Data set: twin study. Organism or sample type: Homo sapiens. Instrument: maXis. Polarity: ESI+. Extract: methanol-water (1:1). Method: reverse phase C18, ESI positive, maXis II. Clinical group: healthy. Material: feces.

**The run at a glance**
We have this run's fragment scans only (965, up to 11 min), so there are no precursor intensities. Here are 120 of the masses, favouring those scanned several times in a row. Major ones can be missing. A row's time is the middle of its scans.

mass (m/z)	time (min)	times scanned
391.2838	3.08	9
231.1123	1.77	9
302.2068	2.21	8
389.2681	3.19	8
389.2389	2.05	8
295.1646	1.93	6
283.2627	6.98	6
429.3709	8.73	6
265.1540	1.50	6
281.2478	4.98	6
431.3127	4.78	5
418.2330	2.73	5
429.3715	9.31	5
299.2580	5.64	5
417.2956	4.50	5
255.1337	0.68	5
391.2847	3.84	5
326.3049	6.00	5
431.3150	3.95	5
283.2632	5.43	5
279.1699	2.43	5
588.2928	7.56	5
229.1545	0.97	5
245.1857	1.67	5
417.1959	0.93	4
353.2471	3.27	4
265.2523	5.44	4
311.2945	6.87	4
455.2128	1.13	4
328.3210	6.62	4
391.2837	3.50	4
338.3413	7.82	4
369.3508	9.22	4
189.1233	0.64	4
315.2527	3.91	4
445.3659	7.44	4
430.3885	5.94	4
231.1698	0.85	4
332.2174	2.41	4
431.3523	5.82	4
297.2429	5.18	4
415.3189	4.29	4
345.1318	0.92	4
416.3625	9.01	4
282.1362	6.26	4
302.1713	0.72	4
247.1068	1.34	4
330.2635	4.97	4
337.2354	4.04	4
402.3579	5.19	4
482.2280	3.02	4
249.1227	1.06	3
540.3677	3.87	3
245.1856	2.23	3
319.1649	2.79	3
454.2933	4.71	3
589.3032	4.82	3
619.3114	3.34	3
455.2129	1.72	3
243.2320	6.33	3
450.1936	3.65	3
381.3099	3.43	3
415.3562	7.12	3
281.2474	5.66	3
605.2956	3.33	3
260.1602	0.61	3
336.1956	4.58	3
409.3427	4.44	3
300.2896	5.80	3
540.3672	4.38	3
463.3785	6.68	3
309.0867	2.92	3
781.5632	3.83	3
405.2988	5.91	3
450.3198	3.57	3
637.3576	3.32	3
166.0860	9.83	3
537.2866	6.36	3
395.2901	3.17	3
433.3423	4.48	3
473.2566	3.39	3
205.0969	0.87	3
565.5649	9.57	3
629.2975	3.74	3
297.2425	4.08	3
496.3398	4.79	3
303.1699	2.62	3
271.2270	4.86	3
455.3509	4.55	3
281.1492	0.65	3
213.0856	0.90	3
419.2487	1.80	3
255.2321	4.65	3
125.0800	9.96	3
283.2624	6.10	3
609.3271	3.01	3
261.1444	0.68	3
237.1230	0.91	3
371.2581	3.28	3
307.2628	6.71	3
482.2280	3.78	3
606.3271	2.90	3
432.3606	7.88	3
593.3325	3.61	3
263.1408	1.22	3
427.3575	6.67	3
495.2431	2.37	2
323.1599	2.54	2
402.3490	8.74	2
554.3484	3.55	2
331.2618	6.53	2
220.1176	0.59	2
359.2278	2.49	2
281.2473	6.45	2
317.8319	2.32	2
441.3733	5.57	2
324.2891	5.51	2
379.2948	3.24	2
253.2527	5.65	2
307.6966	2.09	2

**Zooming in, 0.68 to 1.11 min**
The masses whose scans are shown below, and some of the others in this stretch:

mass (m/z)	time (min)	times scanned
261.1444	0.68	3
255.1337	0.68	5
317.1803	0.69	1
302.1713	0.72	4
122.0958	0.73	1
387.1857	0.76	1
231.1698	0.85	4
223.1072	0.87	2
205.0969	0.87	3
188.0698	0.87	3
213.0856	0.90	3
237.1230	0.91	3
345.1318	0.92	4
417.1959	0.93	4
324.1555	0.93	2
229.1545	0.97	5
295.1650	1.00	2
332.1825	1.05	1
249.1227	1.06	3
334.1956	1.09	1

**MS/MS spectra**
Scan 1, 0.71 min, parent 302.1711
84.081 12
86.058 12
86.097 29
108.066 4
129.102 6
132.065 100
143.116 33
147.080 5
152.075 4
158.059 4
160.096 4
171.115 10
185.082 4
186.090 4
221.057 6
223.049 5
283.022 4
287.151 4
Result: Likely formula C13H23N3O5 ([M+H]+, ion C13H24N3O5+). This scan alone may not settle the call.
Candidates for C13H23N3O5 [M+H]+, with the chance of each:
CC(C)CC(NC(=O)CN)C(=O)N1CC(O)CC1C(=O)O: 23%
CC(C)CC(NC(=O)CN)C(=O)N1CCC(O)C1C(=O)O: 4%
CCC(C)C(NC(=O)CN)C(=O)N1CC(O)CC1C(=O)O (in silico): 3%
not listed: 70%
Peak assignments:
147.080 C10H11O+
132.065 C5H10NO3+
129.102 C6H13N2O+
86.097 C5H12N+
84.081 C5H10N+

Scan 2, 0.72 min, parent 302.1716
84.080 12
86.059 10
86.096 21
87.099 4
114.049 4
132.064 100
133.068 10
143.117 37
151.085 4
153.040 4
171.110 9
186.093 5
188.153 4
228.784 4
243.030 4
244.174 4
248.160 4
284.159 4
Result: Likely formula C13H23N3O5 ([M+H]+, ion C13H24N3O5+). This scan alone may not settle the call.
Candidates for C13H23N3O5 [M+H]+, with the chance of each:
CC(C)CC(NC(=O)CN)C(=O)N1CC(O)CC1C(=O)O: 23%
CC(C)CC(NC(=O)CN)C(=O)N1CCC(O)C1C(=O)O: 4%
CCC(C)C(NC(=O)CN)C(=O)N1CC(O)CC1C(=O)O (in silico): 3%
not listed: 70%
Peak assignments:
284.159 C13H22N3O4+ (loss of H2O)
143.117 C7H15N2O+
132.064 C5H10NO3+
86.096 C5H12N+
86.059 C4H8NO+
84.080 C5H10N+

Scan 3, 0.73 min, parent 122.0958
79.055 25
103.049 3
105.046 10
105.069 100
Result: Ion formula C8H12N+; adduct and structure open.
Peak assignments:
105.069 C8H9+ (loss of NH3)
79.055 C6H7+ (loss of C2H5N)

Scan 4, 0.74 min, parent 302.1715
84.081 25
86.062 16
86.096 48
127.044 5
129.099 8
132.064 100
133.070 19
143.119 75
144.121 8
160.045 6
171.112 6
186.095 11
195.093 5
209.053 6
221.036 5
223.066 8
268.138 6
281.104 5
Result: Best ion formula, uncertain: C13H24N3O5+. Likely class: Carboxylic acids and derivatives.
Candidates for C13H23N3O5 [M+H]+, with the chance of each:
CC(C)CC(NC(=O)CN)C(=O)N1CC(O)CC1C(=O)O: 21%
CCC(C)C(NC(=O)CN)C(=O)N1CC(O)CC1C(=O)O (in silico): 3%
not listed: 76%
Peak assignments:
171.112 C8H15N2O2+
132.064 C5H10NO3+
86.096 C5H12N+
84.081 C5H10N+

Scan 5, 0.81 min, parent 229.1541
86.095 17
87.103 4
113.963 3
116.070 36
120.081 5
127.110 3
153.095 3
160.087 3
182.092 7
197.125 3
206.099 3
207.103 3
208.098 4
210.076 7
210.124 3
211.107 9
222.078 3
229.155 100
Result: Likely formula C11H20N2O3 ([M+H]+, ion C11H21N2O3+).
Candidates for C11H20N2O3 [M+H]+, with the chance of each:
H-Ile-Pro-OH, CCC(C)C(N)C(=O)N1CCCC1C(=O)O: 12%
Leucylproline, CC(C)CC(N)C(=O)N1CCCC1C(=O)O: 11%
not listed: 77%
Peak assignments:
229.155 C11H21N2O3+ (precursor)
182.092 C10H14O3+•
120.081 C8H10N+
116.070 C5H10NO2+

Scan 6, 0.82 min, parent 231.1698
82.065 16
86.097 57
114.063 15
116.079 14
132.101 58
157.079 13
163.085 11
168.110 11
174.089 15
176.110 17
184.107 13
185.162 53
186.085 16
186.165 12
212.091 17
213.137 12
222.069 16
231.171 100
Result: Likely formula C11H22N2O3 ([M+H]+, ion C11H23N2O3+).

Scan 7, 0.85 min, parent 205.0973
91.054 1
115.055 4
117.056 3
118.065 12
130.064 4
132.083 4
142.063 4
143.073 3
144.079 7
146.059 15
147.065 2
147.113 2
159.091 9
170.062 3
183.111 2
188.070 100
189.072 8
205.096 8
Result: [M+H]+ of Tryptophan (C11H12N2O2); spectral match. NC(Cc1c[nH]c2ccccc12)C(=O)O Could also be O=C(O)CNCc1c[nH]c2ccccc12.
Peak assignments:
205.096 C11H13N2O2+ (precursor)
188.070 C11H10NO2+ (loss of NH3)
159.091 C10H11N2+ (loss of CH2O2)
146.059 C9H8NO+ (loss of C2H5NO)
130.064 C9H8N+ (loss of C2H5NO2)
118.065 C8H8N+ (loss of C3H5NO2)
91.054 C7H7+

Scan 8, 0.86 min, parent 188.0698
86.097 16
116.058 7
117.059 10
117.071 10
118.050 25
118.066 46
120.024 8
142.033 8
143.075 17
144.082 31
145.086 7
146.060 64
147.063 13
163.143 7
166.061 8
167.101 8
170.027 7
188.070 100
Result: Comes out with scan 7, and the two masses fit one molecule, C11H12N2O2, as [M+H]+ there and [M+H-NH3]+ here. That would make the ion C11H10NO2+.

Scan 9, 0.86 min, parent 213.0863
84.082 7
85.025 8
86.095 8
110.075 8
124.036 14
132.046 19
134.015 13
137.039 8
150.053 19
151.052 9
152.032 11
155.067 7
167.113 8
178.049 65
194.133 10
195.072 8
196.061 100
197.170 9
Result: Ion formula C9H13N2O4+; adduct and structure open.
Peak assignments:
196.061 C9H10NO4+ (loss of NH3)
178.049 C9H8NO3+ (loss of H2O + NH3)

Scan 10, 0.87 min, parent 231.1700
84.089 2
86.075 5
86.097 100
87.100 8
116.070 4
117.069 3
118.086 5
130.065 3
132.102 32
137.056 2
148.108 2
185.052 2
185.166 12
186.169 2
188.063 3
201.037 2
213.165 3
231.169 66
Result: Likely formula C11H22N2O3 ([M+H]+, ion C11H23N2O3+). This scan alone may not settle the call.
Peak assignments:
231.169 C11H23N2O3+ (precursor)
132.102 C6H14NO2+ (loss of C5H9NO)
118.086 C5H12NO2+
86.097 C5H12N+

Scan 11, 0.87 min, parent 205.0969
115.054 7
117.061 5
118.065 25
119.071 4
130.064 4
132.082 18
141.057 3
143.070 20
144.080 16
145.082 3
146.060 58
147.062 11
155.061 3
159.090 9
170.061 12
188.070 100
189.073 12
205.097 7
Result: Level 2: Tryptophan | C11H12N2O2 | [M+H]+ | NC(Cc1c[nH]c2ccccc12)C(=O)O.
Peak assignments:
205.097 C11H13N2O2+ (precursor)
188.070 C11H10NO2+ (loss of NH3)
146.060 C9H8NO+ (loss of C2H5NO)
144.080 C10H10N+ (loss of CH3NO2)
118.065 C8H8N+ from *c1c[nH]c2ccccc12
115.054 C9H7+ (loss of C2H6N2O2)

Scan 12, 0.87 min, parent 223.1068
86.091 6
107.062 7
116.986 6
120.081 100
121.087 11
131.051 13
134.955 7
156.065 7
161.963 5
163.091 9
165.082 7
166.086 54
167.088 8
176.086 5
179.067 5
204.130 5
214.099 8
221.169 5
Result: [M+H]+ of C11H14N2O3; a weak lead is Glycyl-phenylalanine, NCC(=O)NC(Cc1ccccc1)C(=O)O or something close to it.
Peak assignments:
166.086 C9H12NO2+ (loss of C2H3NO)
156.065 C7H10NO3+ (loss of C4H5N)
120.081 C8H10N+

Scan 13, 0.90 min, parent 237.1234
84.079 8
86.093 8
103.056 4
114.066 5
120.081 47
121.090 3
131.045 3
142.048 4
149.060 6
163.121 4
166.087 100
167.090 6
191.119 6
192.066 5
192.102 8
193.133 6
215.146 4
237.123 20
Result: Ion formula C12H17N2O3+; adduct and structure open. This scan alone may not settle the call.

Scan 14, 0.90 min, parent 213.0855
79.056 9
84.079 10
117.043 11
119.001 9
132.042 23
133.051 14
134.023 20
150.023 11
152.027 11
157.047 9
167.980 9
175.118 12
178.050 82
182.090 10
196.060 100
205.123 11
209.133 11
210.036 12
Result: Best ion formula, uncertain: C9H13N2O4+. This scan alone may not settle the call.
Peak assignments:
196.060 C9H10NO4+ (loss of NH3)
178.050 C9H8NO3+ (loss of H2O + NH3)
134.023 C7H4NO2+
133.051 C8H7NO+•

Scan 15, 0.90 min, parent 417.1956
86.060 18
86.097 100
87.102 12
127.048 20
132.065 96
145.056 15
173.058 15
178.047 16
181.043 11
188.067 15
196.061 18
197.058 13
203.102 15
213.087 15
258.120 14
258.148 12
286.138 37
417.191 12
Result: Low-mass fragments fit 132.065 C5H10NO3+, 86.097 C5H12N+, 86.060 C4H8NO+.

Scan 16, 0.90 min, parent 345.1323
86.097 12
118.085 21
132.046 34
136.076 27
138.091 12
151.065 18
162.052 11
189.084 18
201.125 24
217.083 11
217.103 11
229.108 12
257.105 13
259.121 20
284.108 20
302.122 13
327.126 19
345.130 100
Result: Unknown.

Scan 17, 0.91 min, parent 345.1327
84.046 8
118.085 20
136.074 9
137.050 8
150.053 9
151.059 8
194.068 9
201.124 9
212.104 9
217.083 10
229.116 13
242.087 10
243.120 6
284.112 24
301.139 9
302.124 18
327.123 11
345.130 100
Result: Precursor loses H2O to 327.123.

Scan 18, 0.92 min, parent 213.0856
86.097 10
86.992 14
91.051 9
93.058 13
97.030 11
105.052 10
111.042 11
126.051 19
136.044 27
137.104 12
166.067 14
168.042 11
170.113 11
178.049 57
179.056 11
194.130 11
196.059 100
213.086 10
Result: Best ion formula, uncertain: C9H13N2O4+. This scan alone may not settle the call.

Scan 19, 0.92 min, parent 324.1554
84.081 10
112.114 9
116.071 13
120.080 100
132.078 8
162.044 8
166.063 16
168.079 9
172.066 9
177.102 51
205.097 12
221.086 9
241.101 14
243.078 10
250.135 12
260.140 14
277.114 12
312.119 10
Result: Best ion formula, uncertain: C15H22N3O5+.
Candidates for C15H21N3O5 [M+H]+, with the chance of each:
Gly-Phe-Thr, CC(O)C(NC(=O)C(Cc1ccccc1)NC(=O)CN)C(=O)O: 19%
Phe-Gly-Thr, CC(O)C(NC(=O)CNC(=O)C(N)Cc1ccccc1)C(=O)O: 5%
NC(Cc1ccccc1)C(=O)NCC(=O)NCC(=O)OCCO: 3%
not listed: 73%
Peak assignments:
205.097 C11H13N2O2+
177.102 C10H13N2O+
120.080 C8H10N+
116.071 C5H10NO2+
84.081 C5H10N+

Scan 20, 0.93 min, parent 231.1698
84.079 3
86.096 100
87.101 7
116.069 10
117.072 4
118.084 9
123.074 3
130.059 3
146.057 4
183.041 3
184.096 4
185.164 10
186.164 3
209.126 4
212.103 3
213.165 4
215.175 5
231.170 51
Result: [M+H]+ of C11H22N2O3; probably ValylIsoleucine, CCC(C)C(NC(=O)C(N)C(C)C)C(=O)O or a near isomer. This scan alone may not settle the call.
Peak assignments:
231.170 C11H23N2O3+ (precursor)
185.164 C10H21N2O+ (loss of CH2O2)
86.096 C5H12N+

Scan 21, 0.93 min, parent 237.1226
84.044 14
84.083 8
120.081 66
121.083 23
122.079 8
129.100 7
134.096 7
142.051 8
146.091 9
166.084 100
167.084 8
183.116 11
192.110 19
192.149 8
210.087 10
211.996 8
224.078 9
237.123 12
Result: Ion formula C12H17N2O3+; adduct and structure open. Much of the strong signal is not assigned to this ion.

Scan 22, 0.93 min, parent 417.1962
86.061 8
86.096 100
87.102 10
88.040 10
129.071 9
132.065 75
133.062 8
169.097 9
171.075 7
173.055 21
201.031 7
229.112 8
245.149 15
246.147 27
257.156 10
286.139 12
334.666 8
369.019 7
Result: Low-mass fragments fit 173.055 C6H9N2O4+, 169.097 C8H13N2O2+, 132.065 C5H10NO3+, 86.096 C5H12N+.

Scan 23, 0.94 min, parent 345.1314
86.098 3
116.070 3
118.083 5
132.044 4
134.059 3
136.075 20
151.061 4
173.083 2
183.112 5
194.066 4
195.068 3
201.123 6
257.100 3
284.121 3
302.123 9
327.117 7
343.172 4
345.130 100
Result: Low-mass fragments fit 151.061 C6H7N4O+, 136.075 C8H10NO+, 116.070 C5H10NO2+.

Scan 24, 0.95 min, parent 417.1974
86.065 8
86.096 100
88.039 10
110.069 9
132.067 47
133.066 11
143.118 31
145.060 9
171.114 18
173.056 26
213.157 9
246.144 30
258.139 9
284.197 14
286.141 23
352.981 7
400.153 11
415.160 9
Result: Best ion formula, uncertain: C17H29N4O8+.
Candidates for C17H28N4O8 [M+H]+, with the chance of each:
CCC(C)C(NC(=O)C(CC(=O)O)NC(=O)CN)C(=O)N1CC(O)CC1C(=O)O (in silico): 16%
not listed: 84%
Peak assignments:
246.144 C10H20N3O4+
173.056 C6H9N2O4+
145.060 C5H9N2O3+
143.118 C7H15N2O+
132.067 C8H8N2+•
88.039 C3H6NO2+
86.096 C5H12N+

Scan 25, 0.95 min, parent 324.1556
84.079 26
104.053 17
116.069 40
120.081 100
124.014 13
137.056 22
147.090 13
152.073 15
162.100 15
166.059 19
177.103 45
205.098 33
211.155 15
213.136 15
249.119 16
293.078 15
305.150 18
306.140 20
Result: Low-mass fragments fit 120.081 C8H10N+.

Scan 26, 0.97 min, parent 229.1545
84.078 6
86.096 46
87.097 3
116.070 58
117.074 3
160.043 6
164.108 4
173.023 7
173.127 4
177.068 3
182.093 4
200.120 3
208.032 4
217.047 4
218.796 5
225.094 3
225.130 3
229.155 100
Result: Likely formula C11H20N2O3 ([M+H]+, ion C11H21N2O3+). Likely class: Carboxylic acids and derivatives.
Candidates for C11H20N2O3 [M+H]+, with the chance of each:
H-Ile-Pro-OH, CCC(C)C(N)C(=O)N1CCCC1C(=O)O: 14%
Leucylproline, CC(C)CC(N)C(=O)N1CCCC1C(=O)O: 6%
not listed: 80%
Peak assignments:
229.155 C11H21N2O3+ (precursor)
173.127 C8H17N2O2+ (loss of C3H4O)
116.070 C5H10NO2+
86.096 C5H12N+

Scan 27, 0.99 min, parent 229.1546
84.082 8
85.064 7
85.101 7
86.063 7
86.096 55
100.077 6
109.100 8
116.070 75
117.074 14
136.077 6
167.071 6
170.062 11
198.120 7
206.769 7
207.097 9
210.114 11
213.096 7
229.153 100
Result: Likely formula C11H20N2O3 ([M+H]+, ion C11H21N2O3+).
Candidates for C11H20N2O3 [M+H]+, with the chance of each:
H-Ile-Pro-OH, CCC(C)C(N)C(=O)N1CCCC1C(=O)O: 14%
Leucylproline, CC(C)CC(N)C(=O)N1CCCC1C(=O)O: 9%
not listed: 77%
Peak assignments:
229.153 C11H21N2O3+ (precursor)
116.070 C5H10NO2+
86.096 C5H12N+
85.101 C6H13+

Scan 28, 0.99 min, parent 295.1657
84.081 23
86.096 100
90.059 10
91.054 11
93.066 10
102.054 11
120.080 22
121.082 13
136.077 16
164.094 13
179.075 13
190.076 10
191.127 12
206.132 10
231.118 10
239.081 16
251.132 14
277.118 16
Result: Likely formula C15H22N2O4 ([M+H]+, ion C15H23N2O4+).
Peak assignments:
191.127 C9H19O4+
164.094 C9H12N2O+•
120.080 C8H10N+
102.054 C4H8NO2+
93.066 C2H9N2O2+
91.054 C7H7+
86.096 C5H12N+
84.081 C5H10N+

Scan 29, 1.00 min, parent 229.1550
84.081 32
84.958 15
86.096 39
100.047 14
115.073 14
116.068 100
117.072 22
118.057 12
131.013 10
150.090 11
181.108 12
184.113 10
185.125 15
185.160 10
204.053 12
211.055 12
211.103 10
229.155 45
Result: Likely formula C11H20N2O3 ([M+H]+, ion C11H21N2O3+). Much of the strong signal is not assigned to this ion.

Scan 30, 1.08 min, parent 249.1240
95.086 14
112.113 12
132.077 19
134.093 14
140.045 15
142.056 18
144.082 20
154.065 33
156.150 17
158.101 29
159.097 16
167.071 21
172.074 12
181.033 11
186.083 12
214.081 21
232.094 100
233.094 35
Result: Best ion formula, uncertain: C13H17N2O3+. This scan alone may not settle the call.

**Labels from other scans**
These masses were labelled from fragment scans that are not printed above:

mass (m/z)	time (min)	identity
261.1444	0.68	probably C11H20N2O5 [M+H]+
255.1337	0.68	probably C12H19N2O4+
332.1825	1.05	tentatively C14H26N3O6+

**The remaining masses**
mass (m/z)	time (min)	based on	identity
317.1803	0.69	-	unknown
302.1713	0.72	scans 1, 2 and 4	probably C13H23N3O5 [M+H]+
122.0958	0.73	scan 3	C8H12N+
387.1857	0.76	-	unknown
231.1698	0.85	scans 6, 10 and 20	likely ValylIsoleucine or an isomer, C11H22N2O3 [M+H]+
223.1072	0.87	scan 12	tentatively Glycyl-phenylalanine or an isomer, C11H14N2O3 [M+H]+
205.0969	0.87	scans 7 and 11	putatively Tryptophan or an isomer, C11H12N2O2 [M+H]+
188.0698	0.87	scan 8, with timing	probably [M+H-NH3]+ of the molecule that gives 205.0969 (putatively Tryptophan or an isomer)
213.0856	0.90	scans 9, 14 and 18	C9H13N2O4+
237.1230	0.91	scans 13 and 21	probably C12H17N2O3+
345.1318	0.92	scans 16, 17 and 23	unknown
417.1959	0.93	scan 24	tentatively C17H29N4O8+
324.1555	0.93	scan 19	tentatively C15H22N3O5+
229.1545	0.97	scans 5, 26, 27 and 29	probably C11H20N2O3 [M+H]+
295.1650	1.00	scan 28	probably C15H22N2O4 [M+H]+
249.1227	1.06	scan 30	tentatively C13H17N2O3+
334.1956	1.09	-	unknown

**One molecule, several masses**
- At 0.87 min, 2 masses probably come from one molecule, putatively Tryptophan or an isomer (C11H12N2O2): 205.0969 [M+H]+ and 188.0698 [M+H-NH3]+.